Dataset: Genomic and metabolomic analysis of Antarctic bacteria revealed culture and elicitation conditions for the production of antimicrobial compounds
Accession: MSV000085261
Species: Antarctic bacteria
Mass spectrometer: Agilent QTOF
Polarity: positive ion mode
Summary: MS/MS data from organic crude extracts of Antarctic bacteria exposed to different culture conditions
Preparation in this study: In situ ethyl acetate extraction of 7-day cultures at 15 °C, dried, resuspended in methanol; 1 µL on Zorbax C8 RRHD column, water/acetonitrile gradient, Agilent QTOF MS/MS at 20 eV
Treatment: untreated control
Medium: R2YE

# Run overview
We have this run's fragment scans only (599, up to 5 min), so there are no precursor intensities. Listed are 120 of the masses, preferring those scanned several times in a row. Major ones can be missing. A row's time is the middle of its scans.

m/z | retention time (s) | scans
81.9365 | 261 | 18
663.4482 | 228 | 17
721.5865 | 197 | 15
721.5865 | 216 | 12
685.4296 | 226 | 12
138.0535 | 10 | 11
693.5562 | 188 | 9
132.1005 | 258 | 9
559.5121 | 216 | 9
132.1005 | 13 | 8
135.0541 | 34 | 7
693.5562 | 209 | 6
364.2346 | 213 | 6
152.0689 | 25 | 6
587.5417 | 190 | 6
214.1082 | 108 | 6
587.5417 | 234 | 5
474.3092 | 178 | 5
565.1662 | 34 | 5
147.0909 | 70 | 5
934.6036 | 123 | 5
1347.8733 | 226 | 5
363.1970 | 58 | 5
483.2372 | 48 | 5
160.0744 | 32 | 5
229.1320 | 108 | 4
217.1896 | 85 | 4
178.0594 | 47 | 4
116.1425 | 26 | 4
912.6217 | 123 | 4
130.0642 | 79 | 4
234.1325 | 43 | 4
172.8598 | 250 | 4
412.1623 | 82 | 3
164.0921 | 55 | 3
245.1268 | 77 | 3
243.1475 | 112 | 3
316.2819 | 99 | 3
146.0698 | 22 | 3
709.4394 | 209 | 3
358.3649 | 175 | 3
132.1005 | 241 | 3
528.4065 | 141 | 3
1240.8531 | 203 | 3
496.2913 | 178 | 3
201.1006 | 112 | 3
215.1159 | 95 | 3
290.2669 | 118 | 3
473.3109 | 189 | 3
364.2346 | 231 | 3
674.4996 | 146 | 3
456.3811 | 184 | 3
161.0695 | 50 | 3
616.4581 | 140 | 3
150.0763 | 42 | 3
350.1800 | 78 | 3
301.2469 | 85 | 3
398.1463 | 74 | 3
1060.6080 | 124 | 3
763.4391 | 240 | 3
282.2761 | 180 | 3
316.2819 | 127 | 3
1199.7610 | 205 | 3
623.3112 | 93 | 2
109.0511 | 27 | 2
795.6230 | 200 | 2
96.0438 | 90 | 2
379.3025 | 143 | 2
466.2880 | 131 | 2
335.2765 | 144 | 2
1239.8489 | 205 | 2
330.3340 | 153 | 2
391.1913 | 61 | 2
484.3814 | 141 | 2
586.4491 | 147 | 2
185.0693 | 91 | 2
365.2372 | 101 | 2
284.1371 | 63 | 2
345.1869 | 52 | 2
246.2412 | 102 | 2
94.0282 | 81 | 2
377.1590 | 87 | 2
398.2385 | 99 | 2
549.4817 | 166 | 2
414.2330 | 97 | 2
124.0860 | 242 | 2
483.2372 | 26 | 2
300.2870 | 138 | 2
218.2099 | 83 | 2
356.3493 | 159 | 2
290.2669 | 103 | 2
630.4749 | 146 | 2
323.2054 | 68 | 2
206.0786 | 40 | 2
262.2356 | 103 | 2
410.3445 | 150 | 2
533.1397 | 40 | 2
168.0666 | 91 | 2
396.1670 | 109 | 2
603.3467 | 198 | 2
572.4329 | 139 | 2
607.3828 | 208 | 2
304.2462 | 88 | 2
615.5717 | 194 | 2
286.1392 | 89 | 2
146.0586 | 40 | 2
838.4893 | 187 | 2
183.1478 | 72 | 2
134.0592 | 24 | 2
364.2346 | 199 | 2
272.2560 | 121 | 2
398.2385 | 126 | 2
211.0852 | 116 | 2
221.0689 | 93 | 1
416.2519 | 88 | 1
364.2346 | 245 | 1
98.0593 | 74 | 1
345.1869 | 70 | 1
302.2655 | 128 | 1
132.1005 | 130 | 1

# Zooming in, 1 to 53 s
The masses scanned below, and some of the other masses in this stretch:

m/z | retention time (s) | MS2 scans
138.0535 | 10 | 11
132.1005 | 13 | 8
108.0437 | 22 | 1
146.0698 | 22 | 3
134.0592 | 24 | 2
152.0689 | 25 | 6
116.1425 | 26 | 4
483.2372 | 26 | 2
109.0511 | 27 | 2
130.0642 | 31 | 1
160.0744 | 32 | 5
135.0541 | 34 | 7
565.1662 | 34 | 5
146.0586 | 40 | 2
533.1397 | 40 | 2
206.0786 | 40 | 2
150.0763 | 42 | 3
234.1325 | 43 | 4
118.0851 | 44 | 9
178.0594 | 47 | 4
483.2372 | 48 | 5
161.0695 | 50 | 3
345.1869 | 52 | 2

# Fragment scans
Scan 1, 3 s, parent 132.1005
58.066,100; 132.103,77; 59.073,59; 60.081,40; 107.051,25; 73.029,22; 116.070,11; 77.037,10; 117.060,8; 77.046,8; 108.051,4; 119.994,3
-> C6H14NO2+; most likely C6H13NO2 as [M+H]+. No structure assigned. (p = 0.90).
Candidates for C6H13NO2 [M+H]+, with the chance of each:
  Beta-alanine betaine, C[N+](C)(C)CCC(=O)[O-], p=0.56
  other, p=0.44
Annotated peaks:
  m/z 58.066 C3H8N+ loss of C3H6O2
  m/z 60.081 C3H10N+ loss of C3H4O2
  m/z 73.029 C3H5O2+ loss of C3H9N
  m/z 116.070 C5H10NO2+ loss of CH4
  m/z 132.103 C6H14NO2+ (precursor)

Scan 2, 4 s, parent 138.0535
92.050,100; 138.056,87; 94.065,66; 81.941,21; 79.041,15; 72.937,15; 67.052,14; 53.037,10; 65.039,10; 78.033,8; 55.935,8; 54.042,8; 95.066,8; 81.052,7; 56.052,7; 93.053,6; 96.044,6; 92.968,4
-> Candidate ion formulas, none certain: C7H8NO2+ 0.81. The first would be C7H7NO2 as [M+H]+. Assuming C7H8NO2+: assigned product ions: 96.044 C5H6NO+, 94.065 C6H8N+, 92.050 C6H6N+, 78.033 C5H4N+, 65.039 C5H5+, 53.037 C4H5+. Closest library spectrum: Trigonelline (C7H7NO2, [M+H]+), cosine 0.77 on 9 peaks; too weak to name it.

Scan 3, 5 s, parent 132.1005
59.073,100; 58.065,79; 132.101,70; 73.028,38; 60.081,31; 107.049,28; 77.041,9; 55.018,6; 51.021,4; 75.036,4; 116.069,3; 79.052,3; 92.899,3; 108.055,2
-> C6H14NO2+; most likely C6H13NO2 as [M+H]+. No structure assigned. (p = 0.90).
Candidates for C6H13NO2 [M+H]+, with the chance of each:
  Beta-alanine betaine, C[N+](C)(C)CCC(=O)[O-], p=0.56
  other, p=0.44
Annotated peaks:
  m/z 55.018 C3H3O+
  m/z 58.065 C3H8N+ loss of C3H6O2
  m/z 60.081 C3H10N+ loss of C3H4O2
  m/z 73.028 C3H5O2+ loss of C3H9N
  m/z 132.101 C6H14NO2+ (precursor)

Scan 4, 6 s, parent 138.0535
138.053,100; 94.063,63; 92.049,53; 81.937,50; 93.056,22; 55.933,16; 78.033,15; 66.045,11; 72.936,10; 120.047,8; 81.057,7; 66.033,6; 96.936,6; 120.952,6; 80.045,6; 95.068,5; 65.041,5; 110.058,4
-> Composition C7H8NO2+; not identified further. (p = 1.00). Likely class: Pyridines and derivatives.
Annotated peaks:
  m/z 66.033 C4H4N+ loss of C3H4O2
  m/z 78.033 C5H4N+ loss of C2H4O2
  m/z 92.049 C6H6N+ loss of CH2O2
  m/z 94.063 C6H8N+ loss of CO2
  m/z 110.058 C6H8NO+ loss of CO
  m/z 138.053 C7H8NO2+ (precursor)

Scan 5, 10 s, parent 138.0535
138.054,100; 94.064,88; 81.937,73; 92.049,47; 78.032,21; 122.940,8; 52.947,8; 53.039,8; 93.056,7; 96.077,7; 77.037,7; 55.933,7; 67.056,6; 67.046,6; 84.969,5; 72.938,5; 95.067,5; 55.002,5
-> Composition C7H8NO2+; not identified further. (p = 1.00). Likely class: Pyridines and derivatives.
Annotated peaks:
  m/z 53.039 C4H5+ loss of C3H3NO2
  m/z 77.037 C6H5+ loss of CH3NO2
  m/z 78.032 C5H4N+ loss of C2H4O2
  m/z 92.049 C6H6N+ loss of CH2O2
  m/z 94.064 C6H8N+ loss of CO2
  m/z 138.054 C7H8NO2+ (precursor)

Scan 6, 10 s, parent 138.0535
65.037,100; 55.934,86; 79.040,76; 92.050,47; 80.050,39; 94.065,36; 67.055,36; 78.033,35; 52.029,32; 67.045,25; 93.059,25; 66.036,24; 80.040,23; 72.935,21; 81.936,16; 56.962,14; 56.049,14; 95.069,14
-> Composition C7H8NO2+; not identified further. (p = 1.00).
Annotated peaks:
  m/z 56.049 C3H6N+ loss of C4H2O2
  m/z 65.037 C5H5+ loss of C2H3NO2
  m/z 67.055 C5H7+ loss of C2HNO2
  m/z 78.033 C5H4N+ loss of C2H4O2
  m/z 80.050 C5H6N+ loss of C2H2O2
  m/z 92.050 C6H6N+ loss of CH2O2
  m/z 94.065 C6H8N+ loss of CO2

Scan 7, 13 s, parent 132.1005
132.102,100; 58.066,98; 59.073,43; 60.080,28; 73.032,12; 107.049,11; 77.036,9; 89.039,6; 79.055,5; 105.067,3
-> C6H14NO2+; most likely C6H13NO2 as [M+H]+. No structure assigned. (p = 0.90).
Candidates for C6H13NO2 [M+H]+, with the chance of each:
  Beta-alanine betaine, C[N+](C)(C)CCC(=O)[O-], p=0.56
  other, p=0.44
Annotated peaks:
  m/z 58.066 C3H8N+ loss of C3H6O2
  m/z 60.080 C3H10N+ loss of C3H4O2
  m/z 79.055 C6H7+ loss of 2 H2O + NH3
  m/z 132.102 C6H14NO2+ (precursor)

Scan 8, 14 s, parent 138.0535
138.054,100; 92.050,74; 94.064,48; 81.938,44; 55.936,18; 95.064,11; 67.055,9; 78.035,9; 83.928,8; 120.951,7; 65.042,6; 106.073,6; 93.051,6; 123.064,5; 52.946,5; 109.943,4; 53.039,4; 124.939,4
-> Composition C7H8NO2+; not identified further. (p = 1.00).
Annotated peaks:
  m/z 53.039 C4H5+ loss of C3H3NO2
  m/z 67.055 C5H7+ loss of C2HNO2
  m/z 78.035 C5H4N+ loss of C2H4O2
  m/z 92.050 C6H6N+ loss of CH2O2
  m/z 94.064 C6H8N+ loss of CO2
  m/z 138.054 C7H8NO2+ (precursor)

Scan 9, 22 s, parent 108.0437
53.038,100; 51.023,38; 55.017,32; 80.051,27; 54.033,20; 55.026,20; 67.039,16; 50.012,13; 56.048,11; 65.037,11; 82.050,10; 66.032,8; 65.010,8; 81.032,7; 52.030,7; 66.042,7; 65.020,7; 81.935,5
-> C6H6NO+; most likely C6H5NO as [M+H]+. No structure assigned. This scan alone may not settle the call. (p = 0.81).
Candidates for C6H5NO [M+H]+, with the chance of each:
  C=C1C=CN=CC1=O (in silico), p=0.05
  5-methylidenepyridin-2-one, C=C1C=CC(=O)N=C1, p=0.04
  3-methylidenepyridin-4-one, C=C1C=NC=CC1=O, p=0.03
  other, p=0.88
Annotated peaks:
  m/z 51.023 C4H3+ loss of C2H3NO
  m/z 53.038 C4H5+ loss of C2HNO
  m/z 54.033 C3H4N+ loss of C3H2O
  m/z 55.017 C3H3O+ loss of C3H3N
  m/z 66.032 C4H4N+ loss of C2H2O
  m/z 81.032 C5H5O+ loss of HCN

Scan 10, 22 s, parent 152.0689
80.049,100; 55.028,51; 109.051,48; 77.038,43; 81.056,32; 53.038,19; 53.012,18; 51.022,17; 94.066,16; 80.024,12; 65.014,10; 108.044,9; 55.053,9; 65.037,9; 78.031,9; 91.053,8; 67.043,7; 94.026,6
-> Composition C8H10NO2+; not identified further. (p = 0.92).
Annotated peaks:
  m/z 51.022 C4H3+ loss of C4H7NO2
  m/z 53.038 C4H5+ loss of C4H5NO2
  m/z 55.053 C4H7+ loss of C4H3NO2
  m/z 77.038 C6H5+ loss of C2H5NO2
  m/z 80.049 C5H6N+ loss of C3H4O2
  m/z 91.053 C7H7+ loss of CH3NO2
  m/z 94.066 C6H8N+ loss of C2H2O2
  m/z 108.044 C6H6NO+ loss of C2H4O

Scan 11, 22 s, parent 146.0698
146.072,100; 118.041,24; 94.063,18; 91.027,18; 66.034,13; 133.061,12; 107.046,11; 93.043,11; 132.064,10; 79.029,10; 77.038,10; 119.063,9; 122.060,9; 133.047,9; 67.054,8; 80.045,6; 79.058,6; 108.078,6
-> Small ions: 67.054 C5H7+. Formula: undetermined. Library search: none.

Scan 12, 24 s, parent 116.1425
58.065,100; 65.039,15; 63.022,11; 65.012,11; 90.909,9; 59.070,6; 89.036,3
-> Composition C7H18N+; not identified further. (p = 1.00).
Candidates for C7H18N [M]+, with the chance of each:
  butyl(trimethyl)azanium, CCCC[N+](C)(C)C, p=0.13
  other, p=0.87
Annotated peaks:
  m/z 58.065 C3H8N+ loss of C4H10

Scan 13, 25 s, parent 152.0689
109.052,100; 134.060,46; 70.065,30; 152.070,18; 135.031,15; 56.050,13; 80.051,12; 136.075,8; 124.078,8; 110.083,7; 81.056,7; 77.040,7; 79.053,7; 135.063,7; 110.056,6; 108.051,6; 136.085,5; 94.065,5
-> C8H10NO2+; most likely C8H9NO2 as [M+H]+. No structure assigned. This scan alone may not settle the call. (p = 0.76).
Candidates, with the chance of each:
  Loroquine, O=C1CCn2ccc(CO)c21 as [M+H]+, p=0.19
  pyridoxine, Cc1ncc(CO)c(CO)c1O as [M+H-H2O]+, p=0.03
  other, p=0.78
Annotated peaks:
  m/z 56.050 C3H6N+ loss of C5H4O2
  m/z 70.065 C4H8N+ loss of C4H2O2
  m/z 79.053 C6H7+ loss of C2H3NO2
  m/z 94.065 C6H8N+ loss of C2H2O2
  m/z 134.060 C8H8NO+ loss of H2O
  m/z 152.070 C8H10NO2+ (precursor)

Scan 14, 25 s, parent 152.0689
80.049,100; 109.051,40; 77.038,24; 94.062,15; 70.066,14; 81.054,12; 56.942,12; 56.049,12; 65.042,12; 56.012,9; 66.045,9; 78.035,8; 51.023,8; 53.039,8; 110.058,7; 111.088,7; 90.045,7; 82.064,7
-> Composition C8H10NO2+; not identified further. (p = 0.92).
Annotated peaks:
  m/z 51.023 C4H3+ loss of C4H7NO2
  m/z 53.039 C4H5+ loss of C4H5NO2
  m/z 56.012 C2H2NO+ loss of C6H8O
  m/z 56.049 C3H6N+ loss of C5H4O2
  m/z 70.066 C4H8N+ loss of C4H2O2
  m/z 77.038 C6H5+ loss of C2H5NO2
  m/z 78.035 C5H4N+ loss of C3H6O2
  m/z 80.049 C5H6N+ loss of C3H4O2
  m/z 82.064 C5H8N+ loss of C3H2O2
  m/z 110.058 C6H8NO+ loss of C2H2O

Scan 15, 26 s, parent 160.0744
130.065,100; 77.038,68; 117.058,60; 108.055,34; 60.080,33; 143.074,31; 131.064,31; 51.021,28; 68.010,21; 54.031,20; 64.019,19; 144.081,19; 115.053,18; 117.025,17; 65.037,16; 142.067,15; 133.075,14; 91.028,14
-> Composition C10H10NO+; not identified further. (p = 0.96).
Candidates for C10H9NO [M+H]+, with the chance of each:
  1-methyl-2-quinolinone, Cn1c(=O)ccc2ccccc21, p=0.07
  quinolin-4-ylmethanol, OCc1ccnc2ccccc12, p=0.06
  other, p=0.87
Annotated peaks:
  m/z 64.019 C4H2N+ loss of C6H8O
  m/z 65.037 C5H5+ loss of C5H5NO
  m/z 77.038 C6H5+ loss of C4H5NO
  m/z 115.053 C9H7+ loss of CH3NO
  m/z 130.065 C9H8N+ loss of CH2O

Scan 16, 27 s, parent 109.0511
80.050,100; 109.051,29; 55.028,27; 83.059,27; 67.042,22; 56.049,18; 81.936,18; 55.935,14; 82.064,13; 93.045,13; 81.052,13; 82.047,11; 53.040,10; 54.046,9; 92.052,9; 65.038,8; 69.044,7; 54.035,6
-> Small ions: 80.050 C5H6N+, 56.049 C3H6N+, 55.028 C2H3N2+, 54.035 C3H4N+. Formula: undetermined. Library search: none.

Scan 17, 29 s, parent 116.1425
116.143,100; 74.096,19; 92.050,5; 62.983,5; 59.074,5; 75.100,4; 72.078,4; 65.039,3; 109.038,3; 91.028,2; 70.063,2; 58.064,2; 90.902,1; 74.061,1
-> Composition C7H18N+; not identified further. This scan alone may not settle the call.

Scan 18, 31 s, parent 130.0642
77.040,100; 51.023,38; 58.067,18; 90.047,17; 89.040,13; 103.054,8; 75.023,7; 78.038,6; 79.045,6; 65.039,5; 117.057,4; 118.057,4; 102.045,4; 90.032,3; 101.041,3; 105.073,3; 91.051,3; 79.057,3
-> Composition C9H8N+; not identified further. Possibly formed in the source. Much of the strong signal is not assigned to this ion.

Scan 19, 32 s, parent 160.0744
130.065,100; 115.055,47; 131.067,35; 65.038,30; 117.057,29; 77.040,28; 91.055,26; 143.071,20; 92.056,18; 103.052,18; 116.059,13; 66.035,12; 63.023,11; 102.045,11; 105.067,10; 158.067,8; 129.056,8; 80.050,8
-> Composition C10H10NO+; not identified further. (p = 1.00).
Annotated peaks:
  m/z 63.023 C5H3+ loss of C5H7NO
  m/z 65.038 C5H5+ loss of C5H5NO
  m/z 66.035 C4H4N+ loss of C6H6O
  m/z 77.040 C6H5+ loss of C4H5NO
  m/z 80.050 C5H6N+ loss of C5H4O
  m/z 91.055 C7H7+ loss of C3H3NO
  m/z 103.052 C8H7+ loss of C2H3NO
  m/z 115.055 C9H7+ loss of CH3NO
  m/z 130.065 C9H8N+ loss of CH2O

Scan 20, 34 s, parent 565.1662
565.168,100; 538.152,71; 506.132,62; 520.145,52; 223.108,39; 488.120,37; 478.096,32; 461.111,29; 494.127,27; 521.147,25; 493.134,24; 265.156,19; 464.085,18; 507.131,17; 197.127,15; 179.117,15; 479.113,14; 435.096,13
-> Precursor loses HCN to 538.152, CH3NO to 520.145. Formula: undetermined. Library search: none.

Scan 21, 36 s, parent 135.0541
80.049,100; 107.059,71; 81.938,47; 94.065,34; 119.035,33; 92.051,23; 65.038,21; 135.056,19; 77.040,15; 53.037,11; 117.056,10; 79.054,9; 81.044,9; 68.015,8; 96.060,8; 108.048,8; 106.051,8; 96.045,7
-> C7H7N2O+; most likely C7H6N2O as [M+H]+. No structure assigned. (p = 0.80).
Annotated peaks:
  m/z 53.037 C4H5+ loss of C3H2N2O
  m/z 65.038 C5H5+ loss of C2H2N2O
  m/z 79.054 C6H7+ loss of CN2O
  m/z 80.049 C5H6N+ loss of C2HNO
  m/z 81.044 C4H5N2+ loss of C3H2O
  m/z 96.045 C5H6NO+ loss of C2HN
  m/z 107.059 C6H7N2+ loss of CO
  m/z 135.056 C7H7N2O+ (precursor)

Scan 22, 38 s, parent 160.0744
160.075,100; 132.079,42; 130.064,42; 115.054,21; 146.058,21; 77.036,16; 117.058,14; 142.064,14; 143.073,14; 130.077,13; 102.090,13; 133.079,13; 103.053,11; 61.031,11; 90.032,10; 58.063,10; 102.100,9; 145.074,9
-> Best ion formula, uncertain: C10H10NO+.

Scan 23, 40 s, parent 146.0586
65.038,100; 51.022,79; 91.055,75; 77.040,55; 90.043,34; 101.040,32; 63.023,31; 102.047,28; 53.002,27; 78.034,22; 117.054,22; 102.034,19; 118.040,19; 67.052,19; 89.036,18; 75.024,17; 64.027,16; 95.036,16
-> Composition C9H8NO+; not identified further. (p = 0.92).
Annotated peaks:
  m/z 51.022 C4H3+ loss of C5H5NO
  m/z 53.002 C3HO+ loss of C6H7N
  m/z 63.023 C5H3+ loss of C4H5NO
  m/z 65.038 C5H5+ loss of C4H3NO
  m/z 77.040 C6H5+ loss of C3H3NO
  m/z 78.034 C5H4N+ loss of C4H4O
  m/z 91.055 C7H7+ loss of C2HNO
  m/z 101.040 C8H5+ loss of CH3NO
  m/z 102.034 C7H4N+ loss of C2H4O

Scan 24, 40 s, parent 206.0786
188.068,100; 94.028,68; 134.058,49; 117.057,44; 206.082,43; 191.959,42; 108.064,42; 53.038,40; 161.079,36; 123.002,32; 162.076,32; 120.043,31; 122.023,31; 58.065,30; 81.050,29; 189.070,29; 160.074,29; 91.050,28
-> Composition C11H12NO3+; not identified further. This scan alone may not settle the call. Much of the strong signal is not assigned to this ion.

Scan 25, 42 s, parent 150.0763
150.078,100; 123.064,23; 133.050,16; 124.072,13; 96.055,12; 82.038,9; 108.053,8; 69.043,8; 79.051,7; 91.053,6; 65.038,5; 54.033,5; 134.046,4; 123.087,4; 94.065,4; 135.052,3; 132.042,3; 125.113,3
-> C6H8N5+; most likely C6H7N5 as [M+H]+. No structure assigned.

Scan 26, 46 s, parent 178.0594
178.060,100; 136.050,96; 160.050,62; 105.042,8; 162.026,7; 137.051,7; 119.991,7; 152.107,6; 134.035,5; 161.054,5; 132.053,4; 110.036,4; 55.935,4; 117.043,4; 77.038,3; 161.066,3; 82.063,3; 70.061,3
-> Best ion formula, uncertain: C8H8N3O2+. (p = 0.55).
Annotated peaks:
  m/z 134.035 C6H4N3O+ loss of C2H4O
  m/z 136.050 C6H6N3O+ loss of C2H2O
  m/z 160.050 C8H6N3O+ loss of H2O
  m/z 178.060 C8H8N3O2+ (precursor)

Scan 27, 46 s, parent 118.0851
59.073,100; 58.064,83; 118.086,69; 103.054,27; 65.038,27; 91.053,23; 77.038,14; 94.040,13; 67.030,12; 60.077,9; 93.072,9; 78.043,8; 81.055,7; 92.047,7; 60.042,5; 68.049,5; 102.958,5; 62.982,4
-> Composition C5H12NO2+; not identified further. (p = 0.96).
Annotated peaks:
  m/z 58.064 C3H8N+ loss of C2H4O2
  m/z 65.038 C5H5+ loss of 2 H2O + NH3
  m/z 68.049 C4H6N+
  m/z 118.086 C5H12NO2+ (precursor)

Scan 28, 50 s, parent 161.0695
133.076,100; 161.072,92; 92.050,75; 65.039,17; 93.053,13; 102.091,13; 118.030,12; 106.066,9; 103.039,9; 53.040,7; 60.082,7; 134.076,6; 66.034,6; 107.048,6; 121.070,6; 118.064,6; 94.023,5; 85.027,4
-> C9H9N2O+; most likely C9H8N2O as [M+H]+. No structure assigned. This scan alone may not settle the call. (p = 0.88).
Candidates for C9H8N2O [M+H]+, with the chance of each:
  3-methyl-1H-quinoxalin-2-one, Cc1nc2ccccc2[nH]c1=O, p=0.33
  other, p=0.67
Annotated peaks:
  m/z 53.040 C4H5+ loss of C5H4N2O
  m/z 65.039 C5H5+ loss of C4H4N2O
  m/z 66.034 C4H4N+ loss of C5H5NO
  m/z 92.050 C6H6N+ loss of C3H3NO
  m/z 107.048 C7H7O+ loss of C2H2N2
  m/z 118.030 C7H4NO+ loss of C2H5N
  m/z 118.064 C8H8N+ loss of HNCO
  m/z 133.076 C8H9N2+ loss of CO
  m/z 161.072 C9H9N2O+ (precursor)

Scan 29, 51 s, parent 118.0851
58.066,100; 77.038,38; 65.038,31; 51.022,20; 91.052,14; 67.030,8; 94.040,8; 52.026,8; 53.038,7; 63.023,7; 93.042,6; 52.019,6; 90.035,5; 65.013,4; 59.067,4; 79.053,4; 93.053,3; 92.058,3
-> Composition C5H12NO2+; not identified further. (p = 1.00).
Annotated peaks:
  m/z 51.022 C4H3+
  m/z 52.019 C3H2N+
  m/z 53.038 C4H5+
  m/z 58.066 C3H8N+ loss of C2H4O2
  m/z 65.038 C5H5+ loss of 2 H2O + NH3

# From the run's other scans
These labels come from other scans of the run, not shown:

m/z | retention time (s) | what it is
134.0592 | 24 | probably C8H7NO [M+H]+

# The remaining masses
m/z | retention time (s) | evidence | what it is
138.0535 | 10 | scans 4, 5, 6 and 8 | C7H8NO2+
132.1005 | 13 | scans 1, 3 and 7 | probably C6H13NO2 [M+H]+
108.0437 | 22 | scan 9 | probably C6H5NO [M+H]+
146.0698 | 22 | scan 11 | not assigned
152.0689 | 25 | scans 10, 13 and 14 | probably C8H9NO2 [M+H]+
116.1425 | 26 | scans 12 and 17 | C7H18N+
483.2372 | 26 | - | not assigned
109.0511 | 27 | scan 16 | not assigned
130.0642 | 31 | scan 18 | probably C9H8N+ (the spectrum may be mixed)
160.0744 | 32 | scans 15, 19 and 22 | C10H10NO+
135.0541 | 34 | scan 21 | probably C7H6N2O [M+H]+
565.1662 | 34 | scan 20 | not assigned
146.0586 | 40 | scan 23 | C9H8NO+
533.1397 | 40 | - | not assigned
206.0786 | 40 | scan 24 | probably C11H12NO3+ (the spectrum may be mixed)
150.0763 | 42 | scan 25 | probably C6H7N5 [M+H]+
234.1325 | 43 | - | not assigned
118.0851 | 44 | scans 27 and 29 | C5H12NO2+
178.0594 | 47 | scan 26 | tentatively C8H8N3O2+
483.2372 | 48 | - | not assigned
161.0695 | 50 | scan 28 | probably C9H8N2O [M+H]+
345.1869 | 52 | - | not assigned